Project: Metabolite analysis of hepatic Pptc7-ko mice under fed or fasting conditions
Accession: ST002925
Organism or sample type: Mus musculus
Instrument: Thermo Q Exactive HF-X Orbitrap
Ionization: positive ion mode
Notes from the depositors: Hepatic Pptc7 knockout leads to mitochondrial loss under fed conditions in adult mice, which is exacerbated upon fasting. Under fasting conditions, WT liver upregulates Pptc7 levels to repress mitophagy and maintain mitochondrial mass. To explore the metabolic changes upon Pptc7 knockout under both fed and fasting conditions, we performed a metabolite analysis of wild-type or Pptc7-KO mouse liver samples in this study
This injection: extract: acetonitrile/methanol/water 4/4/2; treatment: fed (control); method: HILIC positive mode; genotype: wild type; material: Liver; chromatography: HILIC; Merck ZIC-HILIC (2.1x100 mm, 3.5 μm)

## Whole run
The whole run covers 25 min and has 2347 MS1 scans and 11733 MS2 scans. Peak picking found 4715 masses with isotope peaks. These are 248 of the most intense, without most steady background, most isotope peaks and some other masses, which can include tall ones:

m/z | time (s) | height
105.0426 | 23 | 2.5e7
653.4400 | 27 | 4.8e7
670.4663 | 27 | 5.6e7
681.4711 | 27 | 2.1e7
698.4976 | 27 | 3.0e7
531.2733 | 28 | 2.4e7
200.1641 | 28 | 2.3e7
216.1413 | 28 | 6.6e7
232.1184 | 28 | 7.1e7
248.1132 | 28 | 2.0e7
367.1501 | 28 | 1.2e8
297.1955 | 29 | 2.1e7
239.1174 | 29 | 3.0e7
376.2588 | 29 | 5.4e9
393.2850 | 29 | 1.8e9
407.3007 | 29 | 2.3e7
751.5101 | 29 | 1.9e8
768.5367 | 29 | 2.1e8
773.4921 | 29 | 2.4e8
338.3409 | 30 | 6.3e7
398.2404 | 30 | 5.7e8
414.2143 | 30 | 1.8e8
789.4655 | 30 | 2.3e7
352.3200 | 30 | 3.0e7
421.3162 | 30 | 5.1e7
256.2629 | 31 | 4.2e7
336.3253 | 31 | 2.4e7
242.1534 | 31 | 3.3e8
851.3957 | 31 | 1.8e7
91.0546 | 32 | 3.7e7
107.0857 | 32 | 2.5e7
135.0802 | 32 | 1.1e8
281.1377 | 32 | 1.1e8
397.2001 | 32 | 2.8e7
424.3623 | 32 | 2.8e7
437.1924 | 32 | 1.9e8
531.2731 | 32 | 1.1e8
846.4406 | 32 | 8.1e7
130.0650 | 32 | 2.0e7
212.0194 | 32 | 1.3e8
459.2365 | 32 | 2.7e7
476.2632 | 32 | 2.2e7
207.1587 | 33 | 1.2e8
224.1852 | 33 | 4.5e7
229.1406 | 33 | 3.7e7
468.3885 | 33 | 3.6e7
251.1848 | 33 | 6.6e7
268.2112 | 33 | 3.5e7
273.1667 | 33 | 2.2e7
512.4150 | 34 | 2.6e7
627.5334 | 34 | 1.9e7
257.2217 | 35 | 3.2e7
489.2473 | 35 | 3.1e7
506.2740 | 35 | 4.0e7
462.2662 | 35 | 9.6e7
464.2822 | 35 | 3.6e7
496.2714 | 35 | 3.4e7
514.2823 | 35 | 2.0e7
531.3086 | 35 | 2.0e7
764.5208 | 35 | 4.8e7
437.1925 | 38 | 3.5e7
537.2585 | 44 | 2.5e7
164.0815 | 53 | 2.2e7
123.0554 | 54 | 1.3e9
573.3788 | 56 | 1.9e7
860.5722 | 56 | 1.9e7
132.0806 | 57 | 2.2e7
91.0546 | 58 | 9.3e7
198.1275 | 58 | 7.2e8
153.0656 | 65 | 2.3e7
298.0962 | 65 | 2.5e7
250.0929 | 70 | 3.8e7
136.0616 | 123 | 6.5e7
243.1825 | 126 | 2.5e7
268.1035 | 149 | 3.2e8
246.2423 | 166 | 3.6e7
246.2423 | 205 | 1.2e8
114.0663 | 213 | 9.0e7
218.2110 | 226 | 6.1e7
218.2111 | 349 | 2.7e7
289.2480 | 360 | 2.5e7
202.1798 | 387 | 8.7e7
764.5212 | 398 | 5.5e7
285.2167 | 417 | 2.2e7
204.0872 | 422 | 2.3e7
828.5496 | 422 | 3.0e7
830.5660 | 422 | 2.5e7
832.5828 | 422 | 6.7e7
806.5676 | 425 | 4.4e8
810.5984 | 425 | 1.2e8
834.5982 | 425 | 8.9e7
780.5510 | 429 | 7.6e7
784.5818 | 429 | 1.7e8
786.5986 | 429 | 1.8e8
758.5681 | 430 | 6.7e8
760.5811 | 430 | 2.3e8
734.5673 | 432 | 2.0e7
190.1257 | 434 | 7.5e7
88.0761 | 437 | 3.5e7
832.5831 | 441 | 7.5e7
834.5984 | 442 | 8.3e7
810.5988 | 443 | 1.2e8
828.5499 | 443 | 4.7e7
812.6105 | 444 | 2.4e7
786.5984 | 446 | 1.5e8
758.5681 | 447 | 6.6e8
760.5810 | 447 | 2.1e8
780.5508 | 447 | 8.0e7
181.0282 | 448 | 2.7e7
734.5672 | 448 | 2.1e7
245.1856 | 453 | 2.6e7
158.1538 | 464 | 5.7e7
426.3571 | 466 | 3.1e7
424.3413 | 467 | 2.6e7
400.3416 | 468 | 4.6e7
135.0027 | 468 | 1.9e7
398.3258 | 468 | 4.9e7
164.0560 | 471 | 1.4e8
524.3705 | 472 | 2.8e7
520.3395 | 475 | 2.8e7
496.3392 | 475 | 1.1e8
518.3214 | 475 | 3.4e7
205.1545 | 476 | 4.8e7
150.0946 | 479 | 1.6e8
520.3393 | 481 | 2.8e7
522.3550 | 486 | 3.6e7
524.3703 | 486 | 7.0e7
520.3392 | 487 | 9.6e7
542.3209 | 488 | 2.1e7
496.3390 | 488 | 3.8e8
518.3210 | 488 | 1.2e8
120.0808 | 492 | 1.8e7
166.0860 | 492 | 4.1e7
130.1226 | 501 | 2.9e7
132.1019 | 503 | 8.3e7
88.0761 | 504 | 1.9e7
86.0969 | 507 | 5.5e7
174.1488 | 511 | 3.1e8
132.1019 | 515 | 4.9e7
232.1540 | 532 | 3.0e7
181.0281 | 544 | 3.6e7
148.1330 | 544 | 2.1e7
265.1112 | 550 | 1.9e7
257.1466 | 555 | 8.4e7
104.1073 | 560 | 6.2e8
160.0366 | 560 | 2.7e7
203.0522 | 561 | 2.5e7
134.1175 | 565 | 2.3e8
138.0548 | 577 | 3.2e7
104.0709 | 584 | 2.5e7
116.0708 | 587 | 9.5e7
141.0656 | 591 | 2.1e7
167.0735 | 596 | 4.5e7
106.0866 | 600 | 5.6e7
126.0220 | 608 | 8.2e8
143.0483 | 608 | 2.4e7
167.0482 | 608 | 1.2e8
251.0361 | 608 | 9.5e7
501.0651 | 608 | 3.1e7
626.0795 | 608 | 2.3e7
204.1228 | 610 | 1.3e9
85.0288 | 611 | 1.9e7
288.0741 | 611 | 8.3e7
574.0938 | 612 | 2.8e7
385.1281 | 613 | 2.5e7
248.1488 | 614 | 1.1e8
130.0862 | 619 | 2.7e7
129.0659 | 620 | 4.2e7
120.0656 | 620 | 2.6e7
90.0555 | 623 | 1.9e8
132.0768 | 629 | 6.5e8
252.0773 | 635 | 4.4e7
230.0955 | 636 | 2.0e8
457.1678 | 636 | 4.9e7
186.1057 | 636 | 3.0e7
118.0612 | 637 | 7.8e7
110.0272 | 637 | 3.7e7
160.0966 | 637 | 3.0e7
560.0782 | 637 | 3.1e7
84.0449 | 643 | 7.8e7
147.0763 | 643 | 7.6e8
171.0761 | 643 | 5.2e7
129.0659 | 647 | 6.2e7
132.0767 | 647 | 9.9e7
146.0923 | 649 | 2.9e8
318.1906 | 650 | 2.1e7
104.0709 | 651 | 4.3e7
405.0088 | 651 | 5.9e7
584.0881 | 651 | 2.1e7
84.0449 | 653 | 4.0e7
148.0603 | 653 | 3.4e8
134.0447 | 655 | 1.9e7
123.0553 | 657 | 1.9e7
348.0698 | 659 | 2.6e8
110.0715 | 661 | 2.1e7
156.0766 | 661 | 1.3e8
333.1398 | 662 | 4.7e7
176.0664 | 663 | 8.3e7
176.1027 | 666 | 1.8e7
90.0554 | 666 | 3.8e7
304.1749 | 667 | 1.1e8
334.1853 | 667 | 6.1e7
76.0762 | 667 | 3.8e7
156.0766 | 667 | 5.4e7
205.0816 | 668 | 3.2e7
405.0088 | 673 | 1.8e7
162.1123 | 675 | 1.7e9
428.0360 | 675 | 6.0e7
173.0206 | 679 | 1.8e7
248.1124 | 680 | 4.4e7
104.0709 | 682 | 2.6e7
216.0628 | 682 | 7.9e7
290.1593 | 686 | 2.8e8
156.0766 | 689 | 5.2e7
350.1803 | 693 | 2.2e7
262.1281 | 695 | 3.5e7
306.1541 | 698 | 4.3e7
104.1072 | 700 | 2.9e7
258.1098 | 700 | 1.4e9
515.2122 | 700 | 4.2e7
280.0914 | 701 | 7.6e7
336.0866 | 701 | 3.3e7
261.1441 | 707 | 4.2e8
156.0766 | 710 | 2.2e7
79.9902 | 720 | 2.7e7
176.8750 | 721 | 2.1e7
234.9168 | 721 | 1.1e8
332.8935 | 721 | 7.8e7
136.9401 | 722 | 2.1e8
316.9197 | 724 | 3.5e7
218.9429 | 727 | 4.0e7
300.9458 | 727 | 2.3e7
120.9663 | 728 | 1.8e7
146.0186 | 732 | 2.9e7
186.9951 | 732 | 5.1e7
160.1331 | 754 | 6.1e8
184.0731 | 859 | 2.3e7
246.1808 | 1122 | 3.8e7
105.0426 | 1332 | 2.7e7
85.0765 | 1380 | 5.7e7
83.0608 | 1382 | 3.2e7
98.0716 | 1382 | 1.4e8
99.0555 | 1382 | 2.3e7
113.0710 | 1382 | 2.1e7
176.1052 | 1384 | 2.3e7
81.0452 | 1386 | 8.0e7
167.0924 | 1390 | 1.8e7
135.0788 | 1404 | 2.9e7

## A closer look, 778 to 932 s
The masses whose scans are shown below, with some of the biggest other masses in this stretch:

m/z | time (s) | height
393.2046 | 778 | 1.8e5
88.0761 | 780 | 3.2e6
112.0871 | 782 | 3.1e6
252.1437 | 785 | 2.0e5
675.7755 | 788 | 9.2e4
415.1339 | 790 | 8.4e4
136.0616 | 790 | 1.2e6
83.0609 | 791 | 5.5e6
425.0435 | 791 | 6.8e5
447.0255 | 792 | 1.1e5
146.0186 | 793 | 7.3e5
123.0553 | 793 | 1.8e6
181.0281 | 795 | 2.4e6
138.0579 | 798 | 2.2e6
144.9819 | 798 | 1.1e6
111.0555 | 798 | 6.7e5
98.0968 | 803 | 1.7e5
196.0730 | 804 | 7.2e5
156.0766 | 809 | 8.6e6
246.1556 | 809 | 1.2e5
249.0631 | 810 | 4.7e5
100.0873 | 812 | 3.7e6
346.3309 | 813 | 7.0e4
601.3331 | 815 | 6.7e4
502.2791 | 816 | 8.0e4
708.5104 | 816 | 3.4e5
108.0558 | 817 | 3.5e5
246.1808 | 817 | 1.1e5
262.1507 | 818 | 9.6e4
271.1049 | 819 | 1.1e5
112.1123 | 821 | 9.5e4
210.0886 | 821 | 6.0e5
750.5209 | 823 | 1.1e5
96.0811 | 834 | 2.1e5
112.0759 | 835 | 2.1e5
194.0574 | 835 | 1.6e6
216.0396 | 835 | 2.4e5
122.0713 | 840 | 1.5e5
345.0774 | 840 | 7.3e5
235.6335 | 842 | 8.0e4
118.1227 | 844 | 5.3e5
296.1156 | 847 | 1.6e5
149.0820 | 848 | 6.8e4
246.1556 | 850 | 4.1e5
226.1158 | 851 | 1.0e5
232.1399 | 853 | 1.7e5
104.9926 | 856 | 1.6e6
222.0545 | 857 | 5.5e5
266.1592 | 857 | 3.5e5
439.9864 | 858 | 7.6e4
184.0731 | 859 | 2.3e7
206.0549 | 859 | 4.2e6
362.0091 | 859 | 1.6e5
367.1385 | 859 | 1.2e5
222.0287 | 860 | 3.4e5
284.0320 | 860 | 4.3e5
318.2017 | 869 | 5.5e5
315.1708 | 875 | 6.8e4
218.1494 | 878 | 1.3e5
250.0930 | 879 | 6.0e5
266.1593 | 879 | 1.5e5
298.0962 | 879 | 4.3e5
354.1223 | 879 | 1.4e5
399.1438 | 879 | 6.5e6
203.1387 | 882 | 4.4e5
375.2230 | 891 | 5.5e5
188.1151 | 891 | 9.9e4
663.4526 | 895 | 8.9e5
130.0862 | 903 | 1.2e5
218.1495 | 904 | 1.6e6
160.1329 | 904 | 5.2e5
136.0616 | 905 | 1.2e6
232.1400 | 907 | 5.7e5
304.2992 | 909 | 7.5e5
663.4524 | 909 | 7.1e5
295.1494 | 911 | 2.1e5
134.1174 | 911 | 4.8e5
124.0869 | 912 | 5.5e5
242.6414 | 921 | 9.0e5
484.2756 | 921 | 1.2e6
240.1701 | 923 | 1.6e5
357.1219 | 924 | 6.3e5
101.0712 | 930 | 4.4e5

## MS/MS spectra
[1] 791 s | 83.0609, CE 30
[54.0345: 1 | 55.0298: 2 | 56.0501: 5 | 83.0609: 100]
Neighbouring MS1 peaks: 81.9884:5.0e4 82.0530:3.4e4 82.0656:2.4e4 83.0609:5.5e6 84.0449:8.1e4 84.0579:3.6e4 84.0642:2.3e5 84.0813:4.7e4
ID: Best ion formula, uncertain: C4H7N2+. Likely class: Azoles.
Assigned peaks: 83.0609 = C4H7N2+ (precursor); 56.0501 = C3H6N+ (loss of HCN); 55.0298 = C2H3N2+ (loss of C2H4); 54.0345 = C3H4N+ (loss of CH3N)
Chance of each structure for C4H6N2 [M+H]+: 32% Fomepizole, Cc1cn[nH]c1; 12% 4-methylimidazole, Cc1cnc[nH]1; 4% 1-Methylimidazole, Cn1ccnc1; 4% 2-Methylimidazole, Cc1ncc[nH]1; 48% other

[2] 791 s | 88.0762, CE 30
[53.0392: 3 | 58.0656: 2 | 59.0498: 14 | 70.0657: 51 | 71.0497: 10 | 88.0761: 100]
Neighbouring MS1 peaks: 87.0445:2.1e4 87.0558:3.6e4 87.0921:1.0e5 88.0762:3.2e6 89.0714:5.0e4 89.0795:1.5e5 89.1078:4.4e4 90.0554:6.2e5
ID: Ion C4H10NO+, likely [M+H]+ of C4H9NO; structure open.
Assigned peaks: 88.0761 = C4H10NO+ (precursor); 71.0497 = C4H7O+ (loss of NH3); 70.0657 = C4H8N+ (loss of H2O); 59.0498 = C3H7O+ (loss of CH3N); 58.0656 = C3H8N+ (loss of CH2O); 53.0392 = C4H5+ (loss of H2O + NH3)
Chance of each structure for C4H9NO [M+H]+: 12% 3-aminobut-3-en-2-ol, C=C(N)C(C)O; 4% 1-aminobut-3-en-1-ol, C=CCC(N)O; 4% 2-methylazetidin-2-ol, CC1(O)CCN1; 80% other

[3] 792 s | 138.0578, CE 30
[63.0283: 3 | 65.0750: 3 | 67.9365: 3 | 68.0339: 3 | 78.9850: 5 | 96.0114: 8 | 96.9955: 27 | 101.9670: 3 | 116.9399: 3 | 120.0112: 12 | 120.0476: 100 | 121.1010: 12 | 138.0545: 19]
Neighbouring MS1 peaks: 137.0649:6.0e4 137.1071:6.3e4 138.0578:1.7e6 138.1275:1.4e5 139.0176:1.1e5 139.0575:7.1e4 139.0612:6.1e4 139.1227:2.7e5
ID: Formula candidates: C4H12NO2S+, score 0.62. Top candidate: [M+H]+ of C4H11NO2S. Under C4H12NO2S+: fragments: 120.0476 C4H10NOS+, 96.0114 CH6NO2S+, 78.9850 CH3O2S+. Mass differences fit H2O to 120.0476.

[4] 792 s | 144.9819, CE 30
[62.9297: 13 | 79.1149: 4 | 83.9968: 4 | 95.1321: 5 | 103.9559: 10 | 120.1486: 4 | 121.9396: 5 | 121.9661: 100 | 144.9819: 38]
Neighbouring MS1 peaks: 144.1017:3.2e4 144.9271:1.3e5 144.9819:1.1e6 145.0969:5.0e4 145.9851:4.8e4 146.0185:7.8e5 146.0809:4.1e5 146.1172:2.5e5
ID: Likely inorganic or metal-containing ion.

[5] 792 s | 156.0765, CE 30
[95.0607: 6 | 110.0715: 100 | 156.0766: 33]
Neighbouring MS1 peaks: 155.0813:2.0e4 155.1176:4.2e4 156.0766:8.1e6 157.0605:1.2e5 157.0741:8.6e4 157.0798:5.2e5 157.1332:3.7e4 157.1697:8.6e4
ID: [M+H]+ of C6H9N3O2, probably histidine, NC(Cc1c[nH]cn1)C(=O)O. Likely class: Carboxylic acids and derivatives.
Assigned peaks: 156.0766 = C6H10N3O2+ (precursor); 110.0715 = C5H8N3+ histidine immonium; 95.0607 = C5H7N2+ (loss of CH3NO2)
Chance of each structure for C6H9N3O2 [M+H]+: 73% histidine, NC(Cc1c[nH]cn1)C(=O)O; 27% other

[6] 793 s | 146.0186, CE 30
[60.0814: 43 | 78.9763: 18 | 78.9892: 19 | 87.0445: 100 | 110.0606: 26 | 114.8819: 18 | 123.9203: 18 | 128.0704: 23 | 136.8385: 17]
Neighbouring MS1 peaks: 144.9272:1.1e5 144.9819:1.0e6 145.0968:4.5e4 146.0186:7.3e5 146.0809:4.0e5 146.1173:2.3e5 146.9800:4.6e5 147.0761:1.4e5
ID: Not annotated. The spectrum may be mixed.

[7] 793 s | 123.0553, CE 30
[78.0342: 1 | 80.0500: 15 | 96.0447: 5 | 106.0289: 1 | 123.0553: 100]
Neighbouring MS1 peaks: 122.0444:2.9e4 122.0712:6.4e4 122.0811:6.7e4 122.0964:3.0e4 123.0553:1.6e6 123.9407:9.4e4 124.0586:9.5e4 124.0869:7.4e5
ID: [M+H]+ of C6H6N2O; best candidate, uncertain: Nicotinamide, NC(=O)c1cccnc1. Likely class: Pyridines and derivatives.
Assigned peaks: 123.0553 = C6H7N2O+ (precursor); 106.0289 = C6H4NO+ (loss of NH3); 96.0447 = C5H6NO+ (loss of HCN); 80.0500 = C5H6N+ (loss of HNCO); 78.0342 = C5H4N+ (loss of CH3NO)
Chance of each structure for C6H6N2O [M+H]+: 65% Nicotinamide, NC(=O)c1cccnc1; 35% other

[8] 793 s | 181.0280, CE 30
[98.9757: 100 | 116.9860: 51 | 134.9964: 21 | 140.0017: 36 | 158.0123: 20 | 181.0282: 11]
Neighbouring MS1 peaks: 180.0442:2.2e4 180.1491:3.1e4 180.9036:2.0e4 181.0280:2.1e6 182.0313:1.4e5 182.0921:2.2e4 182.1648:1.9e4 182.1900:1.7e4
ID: Probably not a sample metabolite as such: calcium adduct ion, CaC6H9N2O2+.

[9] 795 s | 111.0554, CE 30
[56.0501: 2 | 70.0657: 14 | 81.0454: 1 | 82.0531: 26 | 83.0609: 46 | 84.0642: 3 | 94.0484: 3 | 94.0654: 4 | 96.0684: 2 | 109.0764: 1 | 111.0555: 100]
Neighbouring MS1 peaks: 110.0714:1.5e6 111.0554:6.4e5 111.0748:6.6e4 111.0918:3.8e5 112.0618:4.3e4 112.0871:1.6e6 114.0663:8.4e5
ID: [M+H]+ of C5H6N2O, probably Imidazole-4-acetaldehyde, O=CCc1c[nH]cn1. Likely class: Azoles.
Assigned peaks: 111.0555 = C5H7N2O+ (precursor); 83.0609 = C4H7N2+ (loss of CO); 56.0501 = C3H6N+ (loss of C2HNO)
Chance of each structure for C5H6N2O [M+H]+: 71% Imidazole-4-acetaldehyde, O=CCc1c[nH]cn1; 29% other

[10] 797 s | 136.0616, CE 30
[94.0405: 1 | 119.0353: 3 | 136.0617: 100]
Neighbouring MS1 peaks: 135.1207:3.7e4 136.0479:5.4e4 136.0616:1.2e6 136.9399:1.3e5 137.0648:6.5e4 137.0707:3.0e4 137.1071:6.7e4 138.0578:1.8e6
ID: Ion formula C5H6N5+; adduct and structure open.
Assigned peaks: 136.0617 = C5H6N5+ (precursor); 119.0353 = C5H3N4+ (loss of NH3); 94.0405 = C4H4N3+ (loss of CH2N2)

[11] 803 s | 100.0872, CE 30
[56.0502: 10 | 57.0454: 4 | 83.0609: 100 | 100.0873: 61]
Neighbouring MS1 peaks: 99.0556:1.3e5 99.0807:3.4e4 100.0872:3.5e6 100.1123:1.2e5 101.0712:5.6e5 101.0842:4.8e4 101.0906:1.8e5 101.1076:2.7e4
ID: Ion C4H10N3+, likely [M+H]+ of C4H9N3; structure open.
Assigned peaks: 100.0873 = C4H10N3+ (precursor); 83.0609 = C4H7N2+ (loss of NH3); 56.0502 = C3H6N+ (loss of CH4N2)

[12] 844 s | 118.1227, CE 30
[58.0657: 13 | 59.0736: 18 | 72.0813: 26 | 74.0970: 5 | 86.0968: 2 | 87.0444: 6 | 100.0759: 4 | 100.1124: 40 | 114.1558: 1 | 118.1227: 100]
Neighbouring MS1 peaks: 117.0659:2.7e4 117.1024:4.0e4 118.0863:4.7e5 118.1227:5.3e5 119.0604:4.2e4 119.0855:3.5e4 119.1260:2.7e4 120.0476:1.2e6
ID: Tentatively N,N-Diethylethanolamine, CCN(CC)CCO or a related isomer (C6H15NO, [M+H]+). Likely class: Organonitrogen compounds.
Assigned peaks: 118.1227 = C6H16NO+ (precursor); 100.1124 = C6H14N+ (loss of H2O); 86.0968 = C5H12N+ (loss of CH4O); 74.0970 = C4H12N+ (loss of C2H4O); 72.0813 = C4H10N+ (loss of C2H6O); 58.0657 = C3H8N+ (loss of C3H8O)
Chance of each structure for C6H15NO [M+H]+: 40% N,N-Diethylethanolamine, CCN(CC)CCO; 60% other

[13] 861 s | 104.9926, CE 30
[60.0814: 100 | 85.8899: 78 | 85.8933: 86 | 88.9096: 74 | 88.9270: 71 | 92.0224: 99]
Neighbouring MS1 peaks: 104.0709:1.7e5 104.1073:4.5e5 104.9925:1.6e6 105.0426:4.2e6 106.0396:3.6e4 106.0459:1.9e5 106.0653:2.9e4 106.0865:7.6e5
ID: Likely inorganic or metal-containing ion. The spectrum may be mixed.

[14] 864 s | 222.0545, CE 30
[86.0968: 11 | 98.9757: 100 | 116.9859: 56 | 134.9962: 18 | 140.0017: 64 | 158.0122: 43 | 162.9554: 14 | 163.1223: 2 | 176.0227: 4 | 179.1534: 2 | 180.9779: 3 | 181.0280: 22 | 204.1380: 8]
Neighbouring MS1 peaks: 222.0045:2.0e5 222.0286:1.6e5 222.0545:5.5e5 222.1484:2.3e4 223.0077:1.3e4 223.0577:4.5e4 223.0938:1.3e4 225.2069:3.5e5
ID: Probably not a sample metabolite as such: calcium adduct ion, CaC8H12N3O2+.

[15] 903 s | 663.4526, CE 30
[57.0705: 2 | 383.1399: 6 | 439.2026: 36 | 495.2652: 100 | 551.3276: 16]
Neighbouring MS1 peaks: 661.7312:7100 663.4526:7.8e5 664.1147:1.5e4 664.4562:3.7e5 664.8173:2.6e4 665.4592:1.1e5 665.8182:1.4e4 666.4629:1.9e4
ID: Putatively Tris(2,4-di-tert-butylphenyl)phosphate (C42H63O4P, [M+H]+): CC(C)(C)c1ccc(OP(=O)(Oc2ccc(C(C)(C)C)cc2C(C)(C)C)Oc2ccc(C(C)(C)C)cc2C(C)(C)C)c(C(C)(C)C)c1. Belongs to Organic acids and derivatives > Organic phosphoric acids and derivatives.
Assigned peaks: 551.3276 = C34H48O4P+; 495.2652 = C30H40O4P+; 439.2026 = C26H32O4P+; 383.1399 = C22H24O4P+

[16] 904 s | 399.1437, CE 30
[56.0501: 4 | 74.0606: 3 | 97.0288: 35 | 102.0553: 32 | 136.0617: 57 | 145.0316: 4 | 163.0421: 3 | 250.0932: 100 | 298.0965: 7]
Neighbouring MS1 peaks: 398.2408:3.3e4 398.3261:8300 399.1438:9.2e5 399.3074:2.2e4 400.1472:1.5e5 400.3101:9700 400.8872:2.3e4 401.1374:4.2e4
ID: [M+H]+, C15H22N6O5S, C(CC(N)C(=O)[O-])[S+](C)CC1OC(n2cnc3c(N)ncnc32)C(O)C1O, S-adenosyl-L-methionine [level 2]. Compound class: 5-deoxyribonucleosides.
Assigned peaks: 298.0965 = C11H16N5O3S+; 250.0932 = C10H12N5O3+ from *CC1OC(n2cnc3c(N)ncnc32)C(O)C1O; 163.0421 = C6H11O3S+; 145.0316 = C6H9O2S+; 136.0617 = C5H6N5+ protonated adenine; 102.0553 = C4H8NO2+; 97.0288 = C5H5O2+; 74.0606 = C3H8NO+; 56.0501 = C3H6N+

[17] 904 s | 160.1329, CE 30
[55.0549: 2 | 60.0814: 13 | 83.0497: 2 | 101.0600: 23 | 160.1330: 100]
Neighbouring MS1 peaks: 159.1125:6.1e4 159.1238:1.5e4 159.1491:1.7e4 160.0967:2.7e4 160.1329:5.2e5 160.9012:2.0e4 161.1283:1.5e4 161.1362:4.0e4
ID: Ion formula C8H18NO2+; adduct and structure open.
Assigned peaks: 160.1330 = C8H18NO2+ (precursor); 101.0600 = C5H9O2+ (loss of C3H9N); 83.0497 = C5H7O+; 60.0814 = C3H10N+; 55.0549 = C4H7+

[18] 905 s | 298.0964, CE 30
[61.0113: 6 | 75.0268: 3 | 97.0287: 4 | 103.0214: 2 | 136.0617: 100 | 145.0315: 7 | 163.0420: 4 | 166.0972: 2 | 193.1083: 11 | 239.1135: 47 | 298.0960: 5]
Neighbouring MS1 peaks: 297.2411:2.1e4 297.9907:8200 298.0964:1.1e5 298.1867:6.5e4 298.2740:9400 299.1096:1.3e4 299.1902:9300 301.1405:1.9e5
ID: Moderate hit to 5'-methylthioadenosine, CSCC1OC(n2cnc3c(N)ncnc32)C(O)C1O; C11H15N5O3S as [M+H]+. The formula is firmer than the structure. Belongs to Nucleosides, nucleotides, and analogues > 5-deoxyribonucleosides.
Assigned peaks: 298.0960 = C11H16N5O3S+ (precursor); 163.0420 = C6H11O3S+; 145.0315 = C6H9O2S+; 136.0617 = C5H6N5+; 103.0214 = C4H7OS+; 97.0287 = C5H5O2+; 75.0268 = C3H7S+; 61.0113 = C2H5S+

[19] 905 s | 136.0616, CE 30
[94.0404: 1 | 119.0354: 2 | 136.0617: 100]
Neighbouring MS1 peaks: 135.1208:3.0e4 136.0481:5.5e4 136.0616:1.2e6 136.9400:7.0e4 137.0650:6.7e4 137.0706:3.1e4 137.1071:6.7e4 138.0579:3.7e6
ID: Ion formula C5H6N5+; adduct and structure open. Possibly formed in the source.
Assigned peaks: 136.0617 = C5H6N5+ (precursor); 119.0354 = C5H3N4+ (loss of NH3); 94.0404 = C4H4N3+ (loss of CH2N2)

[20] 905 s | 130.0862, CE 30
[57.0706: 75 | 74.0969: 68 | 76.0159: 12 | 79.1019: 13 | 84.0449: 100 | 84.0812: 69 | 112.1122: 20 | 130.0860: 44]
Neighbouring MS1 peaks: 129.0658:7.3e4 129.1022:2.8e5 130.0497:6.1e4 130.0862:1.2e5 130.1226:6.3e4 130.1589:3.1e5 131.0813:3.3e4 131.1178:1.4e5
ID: Ion formula C6H12NO2+; adduct and structure open. Possibly formed in the source.
Assigned peaks: 130.0860 = C6H12NO2+ (precursor); 84.0812 = C5H10N+ (loss of CH2O2); 84.0449 = C4H6NO+ (loss of C2H6O); 74.0969 = C4H12N+ (loss of C2O2); 57.0706 = C4H9+ (loss of C2H3NO2)

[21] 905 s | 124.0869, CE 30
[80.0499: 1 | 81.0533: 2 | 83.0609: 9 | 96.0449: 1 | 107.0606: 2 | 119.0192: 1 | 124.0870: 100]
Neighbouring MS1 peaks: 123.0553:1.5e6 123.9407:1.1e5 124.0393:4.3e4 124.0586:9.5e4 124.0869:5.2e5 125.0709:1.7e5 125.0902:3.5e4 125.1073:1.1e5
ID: Ion formula C6H10N3+; adduct and structure open. Likely class: Diazines.
Assigned peaks: 124.0870 = C6H10N3+ (precursor); 107.0606 = C6H7N2+ (loss of NH3); 83.0609 = C4H7N2+ (loss of C2H3N); 80.0499 = C5H6N+ (loss of CH4N2)

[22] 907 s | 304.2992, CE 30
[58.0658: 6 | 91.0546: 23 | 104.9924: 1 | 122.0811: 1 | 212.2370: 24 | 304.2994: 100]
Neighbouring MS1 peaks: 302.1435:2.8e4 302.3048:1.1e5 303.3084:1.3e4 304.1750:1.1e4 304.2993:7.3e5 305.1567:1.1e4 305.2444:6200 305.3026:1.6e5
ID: Ion formula C21H38N+; adduct and structure open. Likely class: Benzene and substituted derivatives.
Assigned peaks: 304.2994 = C21H38N+ (precursor); 212.2370 = C14H30N+ (loss of C7H8); 91.0546 = C7H7+; 58.0658 = C3H8N+

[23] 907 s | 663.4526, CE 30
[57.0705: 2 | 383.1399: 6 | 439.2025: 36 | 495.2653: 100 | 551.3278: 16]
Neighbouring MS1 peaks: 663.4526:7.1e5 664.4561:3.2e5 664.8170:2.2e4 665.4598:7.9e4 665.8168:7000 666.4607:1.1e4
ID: C42H63O4P, seen as [M+H]+. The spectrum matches Tris(2,4-di-tert-butylphenyl)phosphate, C(C)(C)(C)c1cc(C(C)(C)C)ccc1OP(=O)(Oc1ccc(C(C)(C)C)cc1C(C)(C)C)Oc1ccc(C(C)(C)C)cc1C(C)(C)C (MSI level 2). (Organic acids and derivatives > Organic phosphoric acids and derivatives).
Assigned peaks: 551.3278 = C34H48O4P+; 495.2653 = C30H40O4P+; 439.2025 = C26H32O4P+; 383.1399 = C22H24O4P+

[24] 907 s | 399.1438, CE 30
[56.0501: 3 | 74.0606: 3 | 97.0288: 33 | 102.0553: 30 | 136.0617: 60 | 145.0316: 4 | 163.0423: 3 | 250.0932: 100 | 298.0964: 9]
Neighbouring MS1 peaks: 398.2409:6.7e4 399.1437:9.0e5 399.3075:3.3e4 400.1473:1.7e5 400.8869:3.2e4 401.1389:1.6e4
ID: [M+H]+ of S-adenosyl-L-methionine (C15H22N6O5S); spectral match. C[S+](CCC(N)C(=O)[O-])CC1OC(n2cnc3c(N)ncnc32)C(O)C1O. Compound class: Nucleosides, nucleotides, and analogues / 5-deoxyribonucleosides.
Assigned peaks: 298.0964 = C11H16N5O3S+; 250.0932 = C10H12N5O3+ from *CC1OC(n2cnc3c(N)ncnc32)C(O)C1O; 163.0423 = C6H11O3S+; 145.0316 = C6H9O2S+; 136.0617 = C5H6N5+ protonated adenine; 102.0553 = C4H8NO2+; 97.0288 = C5H5O2+; 74.0606 = C3H8NO+; 56.0501 = C3H6N+

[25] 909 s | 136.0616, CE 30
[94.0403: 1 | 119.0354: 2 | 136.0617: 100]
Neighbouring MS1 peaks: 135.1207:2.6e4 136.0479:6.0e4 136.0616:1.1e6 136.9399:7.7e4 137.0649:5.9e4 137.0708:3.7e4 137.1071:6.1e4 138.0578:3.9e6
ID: Ion formula C5H6N5+; adduct and structure open. Possibly formed in the source.
Assigned peaks: 136.0617 = C5H6N5+ (precursor); 119.0354 = C5H3N4+ (loss of NH3); 94.0403 = C4H4N3+ (loss of CH2N2)

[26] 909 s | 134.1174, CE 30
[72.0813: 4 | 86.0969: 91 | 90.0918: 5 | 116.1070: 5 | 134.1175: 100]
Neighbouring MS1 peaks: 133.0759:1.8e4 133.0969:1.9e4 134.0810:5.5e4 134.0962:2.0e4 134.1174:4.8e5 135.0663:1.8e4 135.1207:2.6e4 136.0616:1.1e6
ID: Ion formula C6H16NO2+; adduct and structure open. Likely class: Organonitrogen compounds.
Assigned peaks: 134.1175 = C6H16NO2+ (precursor); 116.1070 = C6H14NO+ (loss of H2O); 90.0918 = C4H12NO+ (loss of C2H4O); 86.0969 = C5H12N+ (loss of CH4O2); 72.0813 = C4H10N+ (loss of C2H6O2)

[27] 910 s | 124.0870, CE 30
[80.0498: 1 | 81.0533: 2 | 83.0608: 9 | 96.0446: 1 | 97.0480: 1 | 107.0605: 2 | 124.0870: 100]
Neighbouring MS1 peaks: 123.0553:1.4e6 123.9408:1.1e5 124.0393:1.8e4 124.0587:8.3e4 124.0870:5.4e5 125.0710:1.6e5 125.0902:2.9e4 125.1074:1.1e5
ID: Ion formula C6H10N3+; adduct and structure open. Likely class: Diazines.
Assigned peaks: 124.0870 = C6H10N3+ (precursor); 107.0605 = C6H7N2+ (loss of NH3); 83.0608 = C4H7N2+ (loss of C2H3N); 80.0498 = C5H6N+ (loss of CH4N2)

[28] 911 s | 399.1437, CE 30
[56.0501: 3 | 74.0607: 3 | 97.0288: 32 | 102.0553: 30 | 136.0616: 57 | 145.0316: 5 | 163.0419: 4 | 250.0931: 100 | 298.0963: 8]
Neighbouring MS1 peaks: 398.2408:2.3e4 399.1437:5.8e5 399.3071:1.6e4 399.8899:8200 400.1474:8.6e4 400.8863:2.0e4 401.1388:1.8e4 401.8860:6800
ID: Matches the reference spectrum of S-adenosyl-L-methionine. Formula C15H22N6O5S, ion [M+H]+, structure C[S+](CCC(N)C(=O)[O-])CC1OC(n2cnc3c(N)ncnc32)C(O)C1O. Class: Nucleosides, nucleotides, and analogues > 5-deoxyribonucleosides.
Assigned peaks: 298.0963 = C11H16N5O3S+; 250.0931 = C10H12N5O3+ from *CC1OC(n2cnc3c(N)ncnc32)C(O)C1O; 163.0419 = C6H11O3S+; 145.0316 = C6H9O2S+; 136.0616 = C5H6N5+ protonated adenine; 102.0553 = C4H8NO2+; 97.0288 = C5H5O2+; 74.0607 = C3H8NO+; 56.0501 = C3H6N+

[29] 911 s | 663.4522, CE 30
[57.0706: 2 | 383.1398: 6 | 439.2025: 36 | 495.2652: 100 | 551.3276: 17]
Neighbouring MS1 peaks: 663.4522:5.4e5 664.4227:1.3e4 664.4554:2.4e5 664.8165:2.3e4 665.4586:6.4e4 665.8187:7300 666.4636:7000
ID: Tris(2,4-di-tert-butylphenyl)phosphate, C42H63O4P, [M+H]+, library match (level 2). SMILES CC(C)(C)c1ccc(OP(=O)(Oc2ccc(C(C)(C)C)cc2C(C)(C)C)Oc2ccc(C(C)(C)C)cc2C(C)(C)C)c(C(C)(C)C)c1. Belongs to Organic phosphoric acids and derivatives.
Assigned peaks: 551.3276 = C34H48O4P+; 495.2652 = C30H40O4P+; 439.2025 = C26H32O4P+; 383.1398 = C22H24O4P+

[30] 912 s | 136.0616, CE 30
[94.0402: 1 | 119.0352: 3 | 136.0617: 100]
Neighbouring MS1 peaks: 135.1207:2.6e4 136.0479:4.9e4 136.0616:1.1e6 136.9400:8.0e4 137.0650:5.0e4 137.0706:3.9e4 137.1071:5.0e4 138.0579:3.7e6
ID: Ion formula C5H6N5+; adduct and structure open. Possibly formed in the source.
Assigned peaks: 136.0617 = C5H6N5+ (precursor); 119.0352 = C5H3N4+ (loss of NH3); 94.0402 = C4H4N3+ (loss of CH2N2)

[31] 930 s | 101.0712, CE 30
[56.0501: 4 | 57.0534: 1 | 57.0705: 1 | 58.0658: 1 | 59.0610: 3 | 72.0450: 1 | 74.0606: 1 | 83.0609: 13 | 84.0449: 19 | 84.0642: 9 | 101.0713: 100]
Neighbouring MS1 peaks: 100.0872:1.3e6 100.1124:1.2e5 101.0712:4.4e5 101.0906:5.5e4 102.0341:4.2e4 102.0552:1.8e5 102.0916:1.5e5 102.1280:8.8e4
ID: Ion C4H9N2O+, likely [M+H]+ of C4H8N2O; structure open.
Assigned peaks: 101.0713 = C4H9N2O+ (precursor); 84.0449 = C4H6NO+ (loss of NH3); 83.0609 = C4H7N2+ (loss of H2O); 74.0606 = C3H8NO+ (loss of HCN); 72.0450 = C3H6NO+ (loss of CH3N); 59.0610 = C2H7N2+ (loss of C2H2O); 56.0501 = C3H6N+ (loss of CH3NO)

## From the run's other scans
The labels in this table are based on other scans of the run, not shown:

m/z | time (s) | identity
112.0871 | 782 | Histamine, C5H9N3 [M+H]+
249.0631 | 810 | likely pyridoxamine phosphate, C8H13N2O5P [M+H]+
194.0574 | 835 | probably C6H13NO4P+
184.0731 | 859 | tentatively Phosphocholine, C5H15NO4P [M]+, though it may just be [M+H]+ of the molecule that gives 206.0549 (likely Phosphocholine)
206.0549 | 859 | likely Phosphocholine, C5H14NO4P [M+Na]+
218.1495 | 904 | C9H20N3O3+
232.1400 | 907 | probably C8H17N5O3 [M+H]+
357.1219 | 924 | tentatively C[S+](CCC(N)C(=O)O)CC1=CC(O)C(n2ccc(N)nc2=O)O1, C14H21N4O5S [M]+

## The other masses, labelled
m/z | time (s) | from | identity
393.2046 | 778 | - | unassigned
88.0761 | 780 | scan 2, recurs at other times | probably C4H9NO [M+H]+ (perhaps background, or a peak's tail)
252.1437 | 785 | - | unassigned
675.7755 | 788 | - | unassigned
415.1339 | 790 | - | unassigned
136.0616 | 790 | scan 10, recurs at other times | C5H6N5+ (perhaps background, or a peak's tail)
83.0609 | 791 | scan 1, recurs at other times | tentatively C4H7N2+ (perhaps background, or a peak's tail)
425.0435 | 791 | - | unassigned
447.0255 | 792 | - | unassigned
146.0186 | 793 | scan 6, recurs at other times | unassigned (perhaps background, or a peak's tail)
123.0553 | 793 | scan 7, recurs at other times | tentatively Nicotinamide, C6H6N2O [M+H]+ (perhaps background, or a peak's tail)
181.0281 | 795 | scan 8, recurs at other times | probably a calcium adduct ion (perhaps background, or a peak's tail)
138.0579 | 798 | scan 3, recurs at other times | unassigned (perhaps background, or a peak's tail)
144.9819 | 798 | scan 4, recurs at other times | probably an inorganic or metal-containing ion (perhaps background, or a peak's tail)
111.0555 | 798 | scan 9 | likely Imidazole-4-acetaldehyde, C5H6N2O [M+H]+
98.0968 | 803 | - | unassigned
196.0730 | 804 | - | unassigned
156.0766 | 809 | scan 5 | likely histidine, C6H9N3O2 [M+H]+
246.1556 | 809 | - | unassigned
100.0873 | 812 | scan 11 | probably C4H9N3 [M+H]+
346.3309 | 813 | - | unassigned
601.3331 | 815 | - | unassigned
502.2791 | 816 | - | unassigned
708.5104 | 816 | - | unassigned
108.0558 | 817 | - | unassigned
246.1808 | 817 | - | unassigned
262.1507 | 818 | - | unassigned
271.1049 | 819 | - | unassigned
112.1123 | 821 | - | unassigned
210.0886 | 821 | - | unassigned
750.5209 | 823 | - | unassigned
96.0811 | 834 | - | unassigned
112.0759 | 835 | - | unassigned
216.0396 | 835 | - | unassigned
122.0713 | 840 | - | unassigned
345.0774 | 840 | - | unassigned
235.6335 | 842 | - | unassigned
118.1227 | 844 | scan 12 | tentatively N,N-Diethylethanolamine or an isomer, C6H15NO [M+H]+, usually a lab contaminant
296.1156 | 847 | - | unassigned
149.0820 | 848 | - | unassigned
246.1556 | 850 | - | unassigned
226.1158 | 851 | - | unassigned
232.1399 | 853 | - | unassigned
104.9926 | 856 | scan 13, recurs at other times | probably an inorganic or metal-containing ion (perhaps background, or a peak's tail)
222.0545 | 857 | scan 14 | probably a calcium adduct ion
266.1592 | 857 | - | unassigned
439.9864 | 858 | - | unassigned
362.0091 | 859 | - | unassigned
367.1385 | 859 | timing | probably [2M+H]+ of the molecule that gives 206.0549 (likely Phosphocholine)
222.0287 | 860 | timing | probably [M+K]+ of the molecule that gives 206.0549 (likely Phosphocholine)
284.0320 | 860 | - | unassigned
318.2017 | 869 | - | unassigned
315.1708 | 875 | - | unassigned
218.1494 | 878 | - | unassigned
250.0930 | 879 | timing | probably an in-source fragment of the molecule that gives 399.1438 (putatively S-adenosyl-L-methionine)
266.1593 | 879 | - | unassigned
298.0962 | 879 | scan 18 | tentatively 5'-methylthioadenosine or an isomer, C11H15N5O3S [M+H]+
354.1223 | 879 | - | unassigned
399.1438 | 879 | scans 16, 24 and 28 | putatively S-adenosyl-L-methionine, C15H22N6O5S [M+H]+
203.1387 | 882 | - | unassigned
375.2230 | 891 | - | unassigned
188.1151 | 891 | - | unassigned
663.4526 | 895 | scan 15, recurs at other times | putatively Tris(2,4-di-tert-butylphenyl)phosphate, C42H63O4P [M+H]+, usually a lab contaminant (perhaps background, or a peak's tail)
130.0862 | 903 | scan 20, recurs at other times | C6H12NO2+ (perhaps background, or a peak's tail)
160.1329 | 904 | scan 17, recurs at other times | C8H18NO2+ (perhaps background, or a peak's tail)
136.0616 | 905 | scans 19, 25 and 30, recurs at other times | C5H6N5+ (perhaps background, or a peak's tail)
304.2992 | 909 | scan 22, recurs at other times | C21H38N+ (perhaps background, or a peak's tail)
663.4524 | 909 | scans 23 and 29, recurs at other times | putatively Tris(2,4-di-tert-butylphenyl)phosphate, C42H63O4P [M+H]+, usually a lab contaminant (perhaps background, or a peak's tail)
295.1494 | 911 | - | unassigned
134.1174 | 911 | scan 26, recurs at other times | C6H16NO2+ (perhaps background, or a peak's tail)
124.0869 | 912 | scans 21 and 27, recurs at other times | C6H10N3+ (perhaps background, or a peak's tail)
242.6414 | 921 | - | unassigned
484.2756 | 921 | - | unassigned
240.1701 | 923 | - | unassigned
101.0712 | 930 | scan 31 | probably C4H8N2O [M+H]+

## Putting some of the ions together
- At 859 s, 3 masses probably come from one molecule, likely Phosphocholine (C5H14NO4P): 206.0549 [M+Na]+, 222.0287 [M+K]+ and 367.1385 [2M+H]+.
- At 879 s, 2 masses probably come from one molecule, putatively S-adenosyl-L-methionine (C15H22N6O5S): 399.1438 [M+H]+ and 250.0930 fragment.